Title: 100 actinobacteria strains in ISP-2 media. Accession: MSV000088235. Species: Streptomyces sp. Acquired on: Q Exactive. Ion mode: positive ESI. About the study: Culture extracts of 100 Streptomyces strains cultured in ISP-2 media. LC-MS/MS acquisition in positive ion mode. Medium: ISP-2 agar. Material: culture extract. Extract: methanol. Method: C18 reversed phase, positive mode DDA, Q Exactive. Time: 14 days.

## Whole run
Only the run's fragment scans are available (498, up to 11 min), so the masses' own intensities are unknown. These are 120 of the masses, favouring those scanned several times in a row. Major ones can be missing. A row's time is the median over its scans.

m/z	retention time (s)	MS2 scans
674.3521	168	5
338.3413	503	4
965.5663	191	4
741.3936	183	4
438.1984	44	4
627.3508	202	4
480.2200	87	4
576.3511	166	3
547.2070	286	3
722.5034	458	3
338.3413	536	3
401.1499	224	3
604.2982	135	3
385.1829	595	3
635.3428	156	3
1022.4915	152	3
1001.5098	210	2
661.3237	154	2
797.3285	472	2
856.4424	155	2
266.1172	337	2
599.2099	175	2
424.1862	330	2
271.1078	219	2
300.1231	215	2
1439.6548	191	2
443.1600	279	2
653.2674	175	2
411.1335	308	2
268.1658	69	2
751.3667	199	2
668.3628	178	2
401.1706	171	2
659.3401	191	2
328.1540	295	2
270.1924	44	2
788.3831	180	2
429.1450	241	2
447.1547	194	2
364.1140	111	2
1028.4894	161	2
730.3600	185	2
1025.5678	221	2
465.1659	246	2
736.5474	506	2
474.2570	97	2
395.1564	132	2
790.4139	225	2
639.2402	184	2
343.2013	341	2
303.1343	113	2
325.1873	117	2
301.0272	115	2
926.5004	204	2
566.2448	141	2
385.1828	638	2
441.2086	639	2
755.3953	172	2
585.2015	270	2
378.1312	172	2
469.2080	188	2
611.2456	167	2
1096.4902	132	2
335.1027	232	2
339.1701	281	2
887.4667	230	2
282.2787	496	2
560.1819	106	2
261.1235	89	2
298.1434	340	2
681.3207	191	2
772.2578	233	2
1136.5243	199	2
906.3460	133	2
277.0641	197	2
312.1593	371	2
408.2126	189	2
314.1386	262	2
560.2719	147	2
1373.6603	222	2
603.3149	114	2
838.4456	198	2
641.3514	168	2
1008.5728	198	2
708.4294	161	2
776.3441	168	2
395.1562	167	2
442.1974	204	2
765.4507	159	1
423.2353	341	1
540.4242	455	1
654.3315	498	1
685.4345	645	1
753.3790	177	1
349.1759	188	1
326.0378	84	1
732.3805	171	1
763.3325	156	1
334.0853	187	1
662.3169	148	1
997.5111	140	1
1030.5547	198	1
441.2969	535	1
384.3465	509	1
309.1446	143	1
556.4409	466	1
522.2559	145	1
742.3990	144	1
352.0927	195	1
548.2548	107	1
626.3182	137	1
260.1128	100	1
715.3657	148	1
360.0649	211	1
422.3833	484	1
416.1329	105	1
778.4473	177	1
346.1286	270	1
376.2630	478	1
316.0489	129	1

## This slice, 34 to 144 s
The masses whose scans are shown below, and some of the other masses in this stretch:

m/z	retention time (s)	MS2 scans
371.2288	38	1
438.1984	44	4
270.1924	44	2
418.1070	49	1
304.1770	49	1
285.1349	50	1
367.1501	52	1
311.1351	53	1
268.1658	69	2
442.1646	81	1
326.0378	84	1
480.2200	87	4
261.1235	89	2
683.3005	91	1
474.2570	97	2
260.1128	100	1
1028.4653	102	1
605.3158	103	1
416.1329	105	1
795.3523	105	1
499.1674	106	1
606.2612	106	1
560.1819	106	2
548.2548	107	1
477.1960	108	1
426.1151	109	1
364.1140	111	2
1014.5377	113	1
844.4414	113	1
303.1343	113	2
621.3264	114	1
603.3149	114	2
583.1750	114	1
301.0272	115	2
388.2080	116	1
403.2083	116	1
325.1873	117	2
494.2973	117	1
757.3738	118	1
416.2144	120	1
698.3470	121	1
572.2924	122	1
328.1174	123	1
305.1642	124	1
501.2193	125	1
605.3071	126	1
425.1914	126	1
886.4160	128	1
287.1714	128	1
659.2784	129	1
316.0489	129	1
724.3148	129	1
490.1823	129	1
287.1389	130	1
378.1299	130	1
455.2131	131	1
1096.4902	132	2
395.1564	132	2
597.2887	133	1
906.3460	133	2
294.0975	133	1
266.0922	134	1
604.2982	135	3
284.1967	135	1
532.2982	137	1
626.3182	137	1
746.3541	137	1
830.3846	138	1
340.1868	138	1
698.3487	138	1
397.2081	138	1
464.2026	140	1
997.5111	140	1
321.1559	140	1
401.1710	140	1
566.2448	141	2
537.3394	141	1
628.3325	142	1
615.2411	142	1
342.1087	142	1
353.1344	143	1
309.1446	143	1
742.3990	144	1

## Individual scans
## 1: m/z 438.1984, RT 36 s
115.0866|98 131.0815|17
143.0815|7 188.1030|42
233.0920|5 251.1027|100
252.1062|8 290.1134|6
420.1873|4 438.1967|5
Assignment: Ion C19H28N5O7+, likely [M+H]+ of C19H27N5O7; structure open.
Annotated peaks: 438.1967 C19H28N5O7+ precursor; 290.1134 C14H16N3O4+; 251.1027 C12H15N2O4+; 233.0920 C12H13N2O3+; 188.1030 C7H14N3O3+; 143.0815 C6H11N2O2+; 131.0815 C5H11N2O2+; 115.0866 C5H11N2O+
Structure candidates for C19H27N5O7 [M+H]+, most likely first: 0.18 Heterobactin B, NC(CCCNC(=O)c1cccc(O)c1O)C(=O)NCC(=O)NC1CCCN(O)C1=O; 0.06 NCCCC(NC(=O)c1cccc(O)c1O)C(=O)NCC(=O)NC1CCCN(O)C1=O (in silico); 0.76 none of these

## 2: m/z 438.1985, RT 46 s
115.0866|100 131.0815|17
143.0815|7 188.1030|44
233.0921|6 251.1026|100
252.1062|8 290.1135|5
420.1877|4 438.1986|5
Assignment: Ion C19H28N5O7+, likely [M+H]+ of C19H27N5O7; structure open.
Annotated peaks: 438.1986 C19H28N5O7+ precursor; 290.1135 C14H16N3O4+; 251.1026 C12H15N2O4+; 233.0921 C12H13N2O3+; 188.1030 C7H14N3O3+; 143.0815 C6H11N2O2+; 131.0815 C5H11N2O2+; 115.0866 C5H11N2O+
Structure candidates for C19H27N5O7 [M+H]+, most likely first: 0.18 Heterobactin B, NC(CCCNC(=O)c1cccc(O)c1O)C(=O)NCC(=O)NC1CCCN(O)C1=O; 0.06 NCCCC(NC(=O)c1cccc(O)c1O)C(=O)NCC(=O)NC1CCCN(O)C1=O (in silico); 0.76 none of these

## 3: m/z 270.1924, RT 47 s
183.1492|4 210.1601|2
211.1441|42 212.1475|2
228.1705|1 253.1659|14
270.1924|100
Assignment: Ion C12H24N5O2+, likely [M+H]+ of C12H23N5O2; structure open.
Annotated peaks: 270.1924 C12H24N5O2+ precursor; 253.1659 C12H21N4O2+ (loss of NH3); 211.1441 C11H19N2O2+ (loss of CH5N3); 210.1601 C11H20N3O+ (loss of CH4N2O); 183.1492 C10H19N2O+ (loss of C2H5N3O)
Structure candidates for C12H23N5O2 [M+H]+, most likely first: 0.42 cyclo(L-Leu-Arg), CC(C)CC1NC(=O)C(CCCNC(=N)N)NC1=O; 0.04 CCC(C)C1NC(=O)C(CCCNC(=N)N)NC1=O (in silico); 0.54 none of these

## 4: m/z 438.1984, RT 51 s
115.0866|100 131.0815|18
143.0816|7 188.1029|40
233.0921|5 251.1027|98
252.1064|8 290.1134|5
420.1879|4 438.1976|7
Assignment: Ion C19H28N5O7+, likely [M+H]+ of C19H27N5O7; structure open.
Annotated peaks: 438.1976 C19H28N5O7+ precursor; 290.1134 C14H16N3O4+; 251.1027 C12H15N2O4+; 233.0921 C12H13N2O3+; 188.1029 C7H14N3O3+; 143.0816 C6H11N2O2+; 131.0815 C5H11N2O2+; 115.0866 C5H11N2O+
Structure candidates for C19H27N5O7 [M+H]+, most likely first: 0.18 Heterobactin B, NC(CCCNC(=O)c1cccc(O)c1O)C(=O)NCC(=O)NC1CCCN(O)C1=O; 0.06 NCCCC(NC(=O)c1cccc(O)c1O)C(=O)NCC(=O)NC1CCCN(O)C1=O (in silico); 0.76 none of these

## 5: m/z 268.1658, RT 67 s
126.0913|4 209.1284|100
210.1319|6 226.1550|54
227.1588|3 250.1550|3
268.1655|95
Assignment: Ion C13H22N3O3+, likely [M+H]+ of C13H21N3O3; structure open. Class: Carboxylic acids and derivatives.
Annotated peaks: 268.1655 C13H22N3O3+ precursor; 226.1550 C11H20N3O2+ (loss of C2H2O); 209.1284 C11H17N2O2+ (loss of C2H5NO)
Structure candidates for C13H21N3O3 [M+H]+, most likely first: 0.21 CC(=O)NCCCCC1NC(=O)C2CCCN2C1=O (in silico); 0.79 none of these

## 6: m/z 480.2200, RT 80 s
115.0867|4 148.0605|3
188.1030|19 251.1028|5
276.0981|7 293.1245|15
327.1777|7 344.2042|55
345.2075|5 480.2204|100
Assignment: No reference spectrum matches. No confident formula. Small ions: 115.0867 C5H11N2O+.

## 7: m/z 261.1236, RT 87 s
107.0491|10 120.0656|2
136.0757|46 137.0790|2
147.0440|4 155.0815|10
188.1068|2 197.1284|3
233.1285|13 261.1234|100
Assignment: Formula C14H16N2O3, ion [M+H]+. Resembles cyclo(tyrosyl-prolyl) (O=C1C(Cc2ccc(O)cc2)N=C(O)C2CCCN12) but not peak for peak; possibly an isomer.
Annotated peaks: 261.1234 C14H17N2O3+ precursor; 233.1285 C13H17N2O2+ (loss of CO); 188.1068 C12H14NO+ (loss of C2H3NO2); 155.0815 C7H11N2O2+; 147.0440 C9H7O2+; 136.0757 C8H10NO+; 107.0491 C7H7O+

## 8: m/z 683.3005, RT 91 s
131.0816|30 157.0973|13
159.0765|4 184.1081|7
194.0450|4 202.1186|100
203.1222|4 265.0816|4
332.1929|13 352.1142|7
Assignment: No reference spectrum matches. No confident formula. Small ions: 157.0973 C7H13N2O2+, 131.0816 C5H11N2O2+.

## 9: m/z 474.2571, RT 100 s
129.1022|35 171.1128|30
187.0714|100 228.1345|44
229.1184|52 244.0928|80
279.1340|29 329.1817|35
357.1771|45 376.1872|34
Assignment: Ion formula probably C20H36N5O8+.
Annotated peaks: 376.1872 C19H26N3O5+; 357.1771 C15H25N4O6+; 329.1817 C14H25N4O5+; 279.1340 C14H19N2O4+; 244.0928 C9H14N3O5+; 229.1184 C10H17N2O4+; 228.1345 C10H18N3O3+; 187.0714 C7H11N2O4+; 171.1128 C8H15N2O2+

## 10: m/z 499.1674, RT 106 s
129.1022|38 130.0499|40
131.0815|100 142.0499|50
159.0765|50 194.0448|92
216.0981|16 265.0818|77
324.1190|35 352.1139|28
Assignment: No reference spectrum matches. Tentative formulas, best first: C20H27N4O11+, score 0.11. Small ions: 159.0765 C6H11N2O3+, 142.0499 C6H8NO3+, 131.0815 C5H11N2O2+, 130.0499 C5H8NO3+.

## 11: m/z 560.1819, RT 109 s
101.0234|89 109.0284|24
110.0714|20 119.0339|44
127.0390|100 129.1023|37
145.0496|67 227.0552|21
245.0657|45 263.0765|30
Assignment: Ion C20H34NO17+, likely [M+NH4]+ of C20H30O17; structure open.
Annotated peaks: 263.0765 C10H15O8+; 245.0657 C10H13O7+; 227.0552 C10H11O6+; 145.0496 C6H9O4+; 127.0390 C6H7O3+; 119.0339 C4H7O4+; 109.0284 C6H5O2+; 101.0234 C4H5O3+

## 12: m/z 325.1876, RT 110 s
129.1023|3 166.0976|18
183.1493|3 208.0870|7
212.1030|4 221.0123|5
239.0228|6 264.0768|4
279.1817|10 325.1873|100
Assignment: Ion C15H25N4O4+, likely [M+H]+ of C15H24N4O4; structure open. A better scan would help confirm this.
Annotated peaks: 325.1873 C15H25N4O4+ precursor; 279.1817 C14H23N4O2+ (loss of CH2O2); 212.1030 C9H14N3O3+; 208.0870 C13H10N3+; 183.1493 C10H19N2O+; 166.0976 C8H12N3O+

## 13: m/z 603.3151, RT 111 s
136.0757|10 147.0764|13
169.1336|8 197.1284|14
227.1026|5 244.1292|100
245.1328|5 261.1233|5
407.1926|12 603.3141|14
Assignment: Likely CC(C)C(N)C(=O)N1CCCC1C(=O)NC(Cc1ccc(O)cc1)C(=O)N1CCCC1C(=O)NC(CCC(N)=O)C(=O)O or a close isomer (C29H42N6O8, [M+H]+). Class: Polypeptides.
Annotated peaks: 603.3141 C29H43N6O8+ precursor; 407.1926 C19H27N4O6+; 261.1233 C14H17N2O3+; 244.1292 C10H18N3O4+; 227.1026 C10H15N2O4+; 197.1284 C10H17N2O2+; 169.1336 C9H17N2O+; 147.0764 C5H11N2O3+; 136.0757 C8H10NO+

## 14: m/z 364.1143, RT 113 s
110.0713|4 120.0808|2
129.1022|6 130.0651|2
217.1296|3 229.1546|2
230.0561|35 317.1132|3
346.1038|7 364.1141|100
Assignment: Likely 8-Hydroxy-5-deazaflavin, O=c1ccc2cc3c(=O)[nH]c(=O)[nH]c3n(CC(O)C(O)C(O)CO)c-2c1 (C16H17N3O7, [M+H]+).
Annotated peaks: 364.1141 C16H18N3O7+ precursor; 346.1038 C16H16N3O6+ (loss of H2O); 230.0561 C11H8N3O3+; 130.0651 C9H8N+; 120.0808 C8H10N+; 110.0713 C5H8N3+
Structure candidates for C16H17N3O7 [M+H]+, most likely first: 0.78 8-Hydroxy-5-deazaflavin, O=c1ccc2cc3c(=O)[nH]c(=O)[nH]c3n(CC(O)C(O)C(O)CO)c-2c1; 0.22 none of these

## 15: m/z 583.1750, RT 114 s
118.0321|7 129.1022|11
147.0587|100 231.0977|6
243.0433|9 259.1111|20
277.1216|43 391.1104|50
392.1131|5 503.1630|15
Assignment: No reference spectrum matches. Tentative formulas, best first: C29H31N2O9S+, score 0.10.

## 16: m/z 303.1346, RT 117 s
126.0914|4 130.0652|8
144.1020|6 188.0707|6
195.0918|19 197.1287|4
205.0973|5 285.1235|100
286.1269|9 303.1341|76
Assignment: The ion is C16H19N2O4+.
Annotated peaks: 303.1341 C16H19N2O4+ precursor; 285.1235 C16H17N2O3+ (loss of H2O); 205.0973 C11H13N2O2+ (loss of C5H6O2); 195.0918 C13H11N2+; 188.0707 C11H10NO2+; 144.1020 C7H14NO2+; 130.0652 C9H8N+
Structure candidates for C16H18N2O4 [M+H]+, most likely first: 0.39 Aspergillspin B, OCC(O)C(O)CC(O)c1nccc2c1[nH]c1ccccc12; 0.61 none of these

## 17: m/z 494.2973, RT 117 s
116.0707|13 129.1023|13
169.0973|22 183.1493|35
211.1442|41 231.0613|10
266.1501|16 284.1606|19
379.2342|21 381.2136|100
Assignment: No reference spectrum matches. Tentative formulas, best first: C24H40N5O6+, score 0.13. Small ions: 169.0973 C8H13N2O2+, 116.0707 C5H10NO2+.

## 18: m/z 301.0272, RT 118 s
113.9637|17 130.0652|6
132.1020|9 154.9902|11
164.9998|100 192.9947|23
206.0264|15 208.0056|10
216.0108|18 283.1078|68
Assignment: Likely iron adduct ion: FeC13H13N2O3+.

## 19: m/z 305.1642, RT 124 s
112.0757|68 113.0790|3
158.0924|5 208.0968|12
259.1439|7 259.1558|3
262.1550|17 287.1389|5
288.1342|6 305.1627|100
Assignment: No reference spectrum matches. Tentative formulas, best first: C12H25N4O3S+, score 0.09. Small ions: 158.0924 C6H12N3O2+.

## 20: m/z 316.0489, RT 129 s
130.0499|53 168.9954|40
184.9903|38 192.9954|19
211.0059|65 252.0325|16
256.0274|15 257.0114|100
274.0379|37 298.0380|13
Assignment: Ion C12H14NO7S+, likely [M+H]+ of C12H13NO7S; structure open. Class: Carboxylic acids and derivatives.
Annotated peaks: 298.0380 C12H12NO6S+ (loss of H2O); 274.0379 C10H12NO6S+ (loss of C2H2O); 257.0114 C10H9O6S+ (loss of C2H5NO); 256.0274 C10H10NO5S+ (loss of C2H4O2); 252.0325 C11H10NO4S+ (loss of CH2O2 + H2O); 211.0059 C9H7O4S+; 192.9954 C9H5O3S+; 184.9903 C7H5O4S+; 168.9954 C7H5O3S+; 130.0499 C5H8NO3+

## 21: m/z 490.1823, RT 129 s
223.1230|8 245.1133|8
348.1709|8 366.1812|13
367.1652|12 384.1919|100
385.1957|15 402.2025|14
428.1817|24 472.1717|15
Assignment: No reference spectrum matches. Tentative formulas, best first: C23H28N3O9+, score 0.67; C24H32N3O4S2+, score 0.14. If right, neutral C23H27N3O9, [M+H]+. Under C23H28N3O9+: assigned ions: 472.1717 C23H26N3O8+, 428.1817 C22H26N3O6+, 402.2025 C21H28N3O5+, 384.1919 C21H26N3O4+, 367.1652 C21H23N2O4+, 366.1812 C21H24N3O3+, 348.1709 C21H22N3O2+, 245.1133 C10H17N2O5+, 223.1230 C15H15N2+. Precursor loses H2O to 472.1717.

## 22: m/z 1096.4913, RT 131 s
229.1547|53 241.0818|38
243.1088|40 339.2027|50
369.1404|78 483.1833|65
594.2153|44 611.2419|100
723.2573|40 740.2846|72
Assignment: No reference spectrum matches. No confident formula.

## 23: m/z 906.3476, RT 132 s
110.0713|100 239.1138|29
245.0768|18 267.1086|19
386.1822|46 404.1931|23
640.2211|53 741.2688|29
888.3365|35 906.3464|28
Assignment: Ion C38H52N9O17+, likely [M+H]+ of C38H51N9O17; structure open.
Annotated peaks: 906.3464 C38H52N9O17+ precursor; 888.3365 C38H50N9O16+ (loss of H2O); 110.0713 C5H8N3+

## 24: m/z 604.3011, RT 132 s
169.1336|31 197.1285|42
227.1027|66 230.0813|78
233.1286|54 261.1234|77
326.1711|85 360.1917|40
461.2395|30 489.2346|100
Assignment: Likely beta-casochemotide-1, CC(C)C(NC(=O)C1CCCN1C(=O)C(N)Cc1ccc(O)cc1)C(=O)NC(CCC(=O)O)C(=O)N1CCCC1C(=O)O or a close isomer (C29H41N5O9, [M+H]+).
Annotated peaks: 489.2346 C24H33N4O7+; 461.2395 C23H33N4O6+; 360.1917 C19H26N3O4+; 326.1711 C15H24N3O5+; 261.1234 C14H17N2O3+; 233.1286 C13H17N2O2+; 230.0813 C13H12NO3+; 227.1027 C10H15N2O4+; 197.1285 C10H17N2O2+; 169.1336 C9H17N2O+

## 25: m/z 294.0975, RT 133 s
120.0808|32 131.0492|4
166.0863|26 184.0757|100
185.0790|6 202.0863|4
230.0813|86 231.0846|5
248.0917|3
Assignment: Formula C14H15NO6 ([M+H]+), rings plus double bonds: 8. No structure assigned.
Annotated peaks: 230.0813 C13H12NO3+ (loss of CH2O2 + H2O); 184.0757 C12H10NO+; 166.0863 C9H12NO2+; 131.0492 C9H7O+; 120.0808 C8H10N+

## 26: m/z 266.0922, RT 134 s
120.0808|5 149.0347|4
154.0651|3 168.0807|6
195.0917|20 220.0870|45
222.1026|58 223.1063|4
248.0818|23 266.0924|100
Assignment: Ion C15H12N3O2+, likely [M+H]+ of C15H11N3O2; structure open.
Annotated peaks: 266.0924 C15H12N3O2+ precursor; 248.0818 C15H10N3O+ (loss of H2O); 222.1026 C14H12N3+ (loss of CO2); 220.0870 C14H10N3+ (loss of CH2O2); 195.0917 C13H11N2+ (loss of C2HNO2); 168.0807 C12H10N+ (loss of C3H2N2O2); 154.0651 C11H8N+; 149.0347 C7H5N2O2+

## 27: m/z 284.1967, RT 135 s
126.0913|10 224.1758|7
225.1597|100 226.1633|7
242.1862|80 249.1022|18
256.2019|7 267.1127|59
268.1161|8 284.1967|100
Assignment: The ion is C14H26N3O3+.
Annotated peaks: 284.1967 C14H26N3O3+ precursor; 256.2019 C13H26N3O2+ (loss of CO); 242.1862 C12H24N3O2+ (loss of C2H2O); 225.1597 C12H21N2O2+ (loss of C2H5NO); 224.1758 C12H22N3O+ (loss of C2H4O2); 126.0913 C7H12NO+
Structure candidates for C14H25N3O3 [M+H]+, most likely first: 0.13 CC(=O)NCCCCC1NC(=O)C(CC(C)C)NC1=O (in silico); 0.87 none of these

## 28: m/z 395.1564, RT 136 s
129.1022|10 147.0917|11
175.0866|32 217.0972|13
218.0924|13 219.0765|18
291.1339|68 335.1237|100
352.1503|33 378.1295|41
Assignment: The ion is C17H23N4O7+.
Annotated peaks: 378.1295 C17H20N3O7+ (loss of NH3); 352.1503 C16H22N3O6+ (loss of HNCO); 335.1237 C16H19N2O6+ (loss of CH4N2O); 291.1339 C15H19N2O4+; 219.0765 C11H11N2O3+; 218.0924 C11H12N3O2+; 217.0972 C12H13N2O2+; 175.0866 C10H11N2O+; 147.0917 C9H11N2+

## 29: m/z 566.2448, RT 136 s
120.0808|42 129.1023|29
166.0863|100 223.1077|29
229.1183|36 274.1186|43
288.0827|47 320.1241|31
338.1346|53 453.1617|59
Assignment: Ion C25H36N5O10+, likely [M+H]+ of C25H35N5O10; structure open.
Annotated peaks: 453.1617 C19H25N4O9+; 338.1346 C15H20N3O6+; 320.1241 C15H18N3O5+; 288.0827 C10H14N3O7+; 274.1186 C14H16N3O3+; 229.1183 C10H17N2O4+; 223.1077 C11H15N2O3+; 166.0863 C9H12NO2+; 120.0808 C8H10N+

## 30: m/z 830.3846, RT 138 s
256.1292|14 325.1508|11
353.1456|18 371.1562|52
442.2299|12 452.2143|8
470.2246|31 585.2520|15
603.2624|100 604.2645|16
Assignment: Ion formula probably C34H56N9O15+.

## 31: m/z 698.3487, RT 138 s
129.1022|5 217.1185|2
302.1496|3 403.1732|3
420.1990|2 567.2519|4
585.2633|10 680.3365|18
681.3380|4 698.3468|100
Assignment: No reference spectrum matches. Tentative formulas, best first: C33H52N3O13+, score 0.28. Precursor loses H2O to 680.3365.

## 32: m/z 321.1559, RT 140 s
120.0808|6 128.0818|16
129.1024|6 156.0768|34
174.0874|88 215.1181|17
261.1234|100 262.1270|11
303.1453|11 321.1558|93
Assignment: Ion C15H21N4O4+, likely [M+H]+ of C15H20N4O4; structure open. Class: Carboxylic acids and derivatives.
Annotated peaks: 321.1558 C15H21N4O4+ precursor; 303.1453 C15H19N4O3+ (loss of H2O); 261.1234 C14H17N2O3+ (loss of CH4N2O); 215.1181 C13H15N2O+; 174.0874 C6H12N3O3+; 156.0768 C6H10N3O2+; 128.0818 C5H10N3O+; 120.0808 C8H10N+
Structure candidates for C15H20N4O4 [M+H]+, most likely first: 0.10 NC(N)=NCCCC(=O)C(=O)NC(Cc1ccccc1)C(=O)O (in silico); 0.90 none of these

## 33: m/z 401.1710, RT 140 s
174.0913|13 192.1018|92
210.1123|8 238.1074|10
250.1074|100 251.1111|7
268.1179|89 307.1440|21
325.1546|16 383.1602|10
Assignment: Ion C21H25N2O6+, likely [M+H]+ of C21H24N2O6; structure open.
Annotated peaks: 383.1602 C21H23N2O5+ (loss of H2O); 325.1546 C19H21N2O3+ (loss of C2H4O3); 307.1440 C19H19N2O2+ (loss of C2H6O4); 268.1179 C13H18NO5+; 250.1074 C13H16NO4+; 238.1074 C12H16NO4+; 210.1123 C11H16NO3+; 192.1018 C11H14NO2+; 174.0913 C11H12NO+

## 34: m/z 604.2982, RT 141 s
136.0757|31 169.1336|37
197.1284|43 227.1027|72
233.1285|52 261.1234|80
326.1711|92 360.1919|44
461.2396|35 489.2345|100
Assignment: Likely beta-casochemotide-1, CC(C)C(NC(=O)C1CCCN1C(=O)C(N)Cc1ccc(O)cc1)C(=O)NC(CCC(=O)O)C(=O)N1CCCC1C(=O)O or a close isomer (C29H41N5O9, [M+H]+).
Annotated peaks: 489.2345 C24H33N4O7+; 461.2396 C23H33N4O6+; 360.1919 C19H26N3O4+; 326.1711 C15H24N3O5+; 261.1234 C14H17N2O3+; 233.1285 C13H17N2O2+; 227.1027 C10H15N2O4+; 197.1284 C10H17N2O2+; 169.1336 C9H17N2O+; 136.0757 C8H10NO+

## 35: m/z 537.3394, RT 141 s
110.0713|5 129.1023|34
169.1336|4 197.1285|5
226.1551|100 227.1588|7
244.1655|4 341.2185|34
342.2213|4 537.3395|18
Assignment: Ion C26H45N6O6+, likely [M+H]+ of C26H44N6O6; structure open.
Annotated peaks: 537.3395 C26H45N6O6+ precursor; 341.2185 C16H29N4O4+; 226.1551 C11H20N3O2+; 197.1285 C10H17N2O2+; 110.0713 C5H8N3+
Structure candidates for C26H44N6O6 [M+H]+, most likely first: 0.17 CC(C)C(NC(=O)C1CCCN1)C(=O)N1CCCC1C(=O)NC(CCCCN)C(=O)N1CCCC1C(=O)O (in silico); 0.83 none of these

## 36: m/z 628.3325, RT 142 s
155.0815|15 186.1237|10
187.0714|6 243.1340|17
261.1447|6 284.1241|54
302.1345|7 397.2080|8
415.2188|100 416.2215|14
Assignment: Ion C27H46N7O10+, likely [M+H]+ of C27H45N7O10; structure open.
Annotated peaks: 415.2188 C18H31N4O7+; 187.0714 C7H11N2O4+; 186.1237 C8H16N3O2+; 155.0815 C7H11N2O2+
Structure candidates for C27H45N7O10 [M+H]+, most likely first: 0.08 CCC(C)C(NC(=O)C(CCC(=O)O)NC(=O)CNC(=O)C1CCCN1C(=O)C(NC(=O)C(N)CC(N)=O)C(C)C)C(=O)O (in silico); 0.03 CC(C)CC(NC(=O)C(CCC(=O)O)NC(=O)CNC(=O)C1CCCN1C(=O)C(NC(=O)C(N)CC(N)=O)C(C)C)C(=O)O (in silico); 0.89 none of these

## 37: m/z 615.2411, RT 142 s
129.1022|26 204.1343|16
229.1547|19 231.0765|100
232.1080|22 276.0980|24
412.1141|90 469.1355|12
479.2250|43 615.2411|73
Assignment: Ion C28H35N6O10+, likely [M+H]+ of C28H34N6O10; structure open. A better scan would help confirm this.
Annotated peaks: 615.2411 C28H35N6O10+ precursor; 469.1355 C22H21N4O8+; 412.1141 C20H18N3O7+; 276.0980 C13H14N3O4+; 232.1080 C12H14N3O2+; 231.0765 C12H11N2O3+; 229.1547 C11H21N2O3+; 204.1343 C8H18N3O3+

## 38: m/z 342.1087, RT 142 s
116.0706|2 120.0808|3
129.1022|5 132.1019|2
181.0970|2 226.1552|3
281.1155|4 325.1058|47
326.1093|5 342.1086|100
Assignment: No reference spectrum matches. Tentative formulas, best first: C17H16N3O5+, score 0.51; C15H18F2N3O2S+, score 0.47. If right, neutral C17H15N3O5, [M+H]+. Under C17H16N3O5+: fragment formulas: 120.0808 C8H10N+, 116.0706 C5H10NO2+.

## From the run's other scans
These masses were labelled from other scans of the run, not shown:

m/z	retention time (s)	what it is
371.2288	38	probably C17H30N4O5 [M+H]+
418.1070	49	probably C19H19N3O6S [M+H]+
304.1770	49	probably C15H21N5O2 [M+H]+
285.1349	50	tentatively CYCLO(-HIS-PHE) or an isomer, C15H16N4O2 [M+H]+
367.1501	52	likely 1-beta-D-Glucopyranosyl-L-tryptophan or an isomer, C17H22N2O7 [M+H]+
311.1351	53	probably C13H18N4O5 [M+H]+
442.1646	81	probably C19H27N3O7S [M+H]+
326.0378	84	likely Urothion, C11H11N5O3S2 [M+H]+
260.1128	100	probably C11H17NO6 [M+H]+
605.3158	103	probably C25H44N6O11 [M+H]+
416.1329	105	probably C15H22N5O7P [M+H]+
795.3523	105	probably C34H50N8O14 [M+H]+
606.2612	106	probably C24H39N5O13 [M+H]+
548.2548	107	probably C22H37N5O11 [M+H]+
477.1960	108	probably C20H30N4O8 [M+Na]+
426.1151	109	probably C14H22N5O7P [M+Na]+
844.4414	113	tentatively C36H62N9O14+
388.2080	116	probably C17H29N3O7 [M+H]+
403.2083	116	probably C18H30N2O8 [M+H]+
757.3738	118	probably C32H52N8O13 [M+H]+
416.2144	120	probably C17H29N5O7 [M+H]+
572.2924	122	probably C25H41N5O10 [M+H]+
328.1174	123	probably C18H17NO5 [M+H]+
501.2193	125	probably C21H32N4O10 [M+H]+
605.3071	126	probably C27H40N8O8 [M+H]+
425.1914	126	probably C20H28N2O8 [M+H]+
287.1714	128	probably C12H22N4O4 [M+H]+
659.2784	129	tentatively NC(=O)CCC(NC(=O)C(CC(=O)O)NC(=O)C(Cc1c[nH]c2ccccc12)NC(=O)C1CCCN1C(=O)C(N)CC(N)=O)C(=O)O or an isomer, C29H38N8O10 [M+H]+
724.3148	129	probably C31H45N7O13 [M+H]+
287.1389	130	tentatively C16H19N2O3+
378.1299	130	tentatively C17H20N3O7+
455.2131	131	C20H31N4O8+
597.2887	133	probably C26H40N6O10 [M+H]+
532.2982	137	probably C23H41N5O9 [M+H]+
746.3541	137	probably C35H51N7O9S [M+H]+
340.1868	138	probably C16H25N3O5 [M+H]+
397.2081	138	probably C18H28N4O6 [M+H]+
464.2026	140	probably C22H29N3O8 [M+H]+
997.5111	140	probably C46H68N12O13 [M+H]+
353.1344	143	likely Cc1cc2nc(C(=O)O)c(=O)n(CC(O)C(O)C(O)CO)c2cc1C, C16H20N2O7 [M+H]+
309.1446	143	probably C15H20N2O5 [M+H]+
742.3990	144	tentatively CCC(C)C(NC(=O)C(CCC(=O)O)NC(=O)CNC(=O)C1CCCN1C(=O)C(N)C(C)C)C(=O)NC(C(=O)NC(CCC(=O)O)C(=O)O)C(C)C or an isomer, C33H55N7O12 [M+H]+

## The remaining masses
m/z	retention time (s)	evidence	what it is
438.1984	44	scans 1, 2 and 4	probably C19H27N5O7 [M+H]+
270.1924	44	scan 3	probably C12H23N5O2 [M+H]+
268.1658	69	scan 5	probably C13H21N3O3 [M+H]+
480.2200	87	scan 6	no label
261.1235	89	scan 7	tentatively cyclo(tyrosyl-prolyl) or an isomer, C14H16N2O3 [M+H]+
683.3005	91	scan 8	no label
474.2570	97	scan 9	tentatively C20H36N5O8+
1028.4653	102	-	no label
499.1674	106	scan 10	no label
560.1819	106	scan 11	probably C20H30O17 [M+NH4]+
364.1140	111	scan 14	likely 8-Hydroxy-5-deazaflavin, C16H17N3O7 [M+H]+
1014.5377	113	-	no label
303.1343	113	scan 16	C16H19N2O4+
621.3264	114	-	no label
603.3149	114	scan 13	likely CC(C)C(N)C(=O)N1CCCC1C(=O)NC(Cc1ccc(O)cc1)C(=O)N1CCCC1C(=O)NC(CCC(N)=O)C(=O)O or an isomer, C29H42N6O8 [M+H]+
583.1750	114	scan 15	no label
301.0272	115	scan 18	probably an iron adduct ion
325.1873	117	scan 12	probably C15H24N4O4 [M+H]+
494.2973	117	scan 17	no label
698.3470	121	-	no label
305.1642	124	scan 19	no label
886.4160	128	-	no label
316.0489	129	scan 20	probably C12H13NO7S [M+H]+
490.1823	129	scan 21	no label
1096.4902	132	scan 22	no label
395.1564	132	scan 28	C17H23N4O7+
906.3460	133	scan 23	probably C38H51N9O17 [M+H]+
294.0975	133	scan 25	probably C14H15NO6 [M+H]+
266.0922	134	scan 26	probably C15H11N3O2 [M+H]+
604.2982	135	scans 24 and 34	likely beta-casochemotide-1 or an isomer, C29H41N5O9 [M+H]+
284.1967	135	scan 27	C14H26N3O3+
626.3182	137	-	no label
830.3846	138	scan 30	tentatively C34H56N9O15+
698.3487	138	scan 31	no label
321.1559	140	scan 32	probably C15H20N4O4 [M+H]+
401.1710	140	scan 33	probably C21H24N2O6 [M+H]+
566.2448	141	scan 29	probably C25H35N5O10 [M+H]+
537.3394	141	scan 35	probably C26H44N6O6 [M+H]+
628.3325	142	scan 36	probably C27H45N7O10 [M+H]+
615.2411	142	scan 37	probably C28H34N6O10 [M+H]+
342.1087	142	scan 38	no label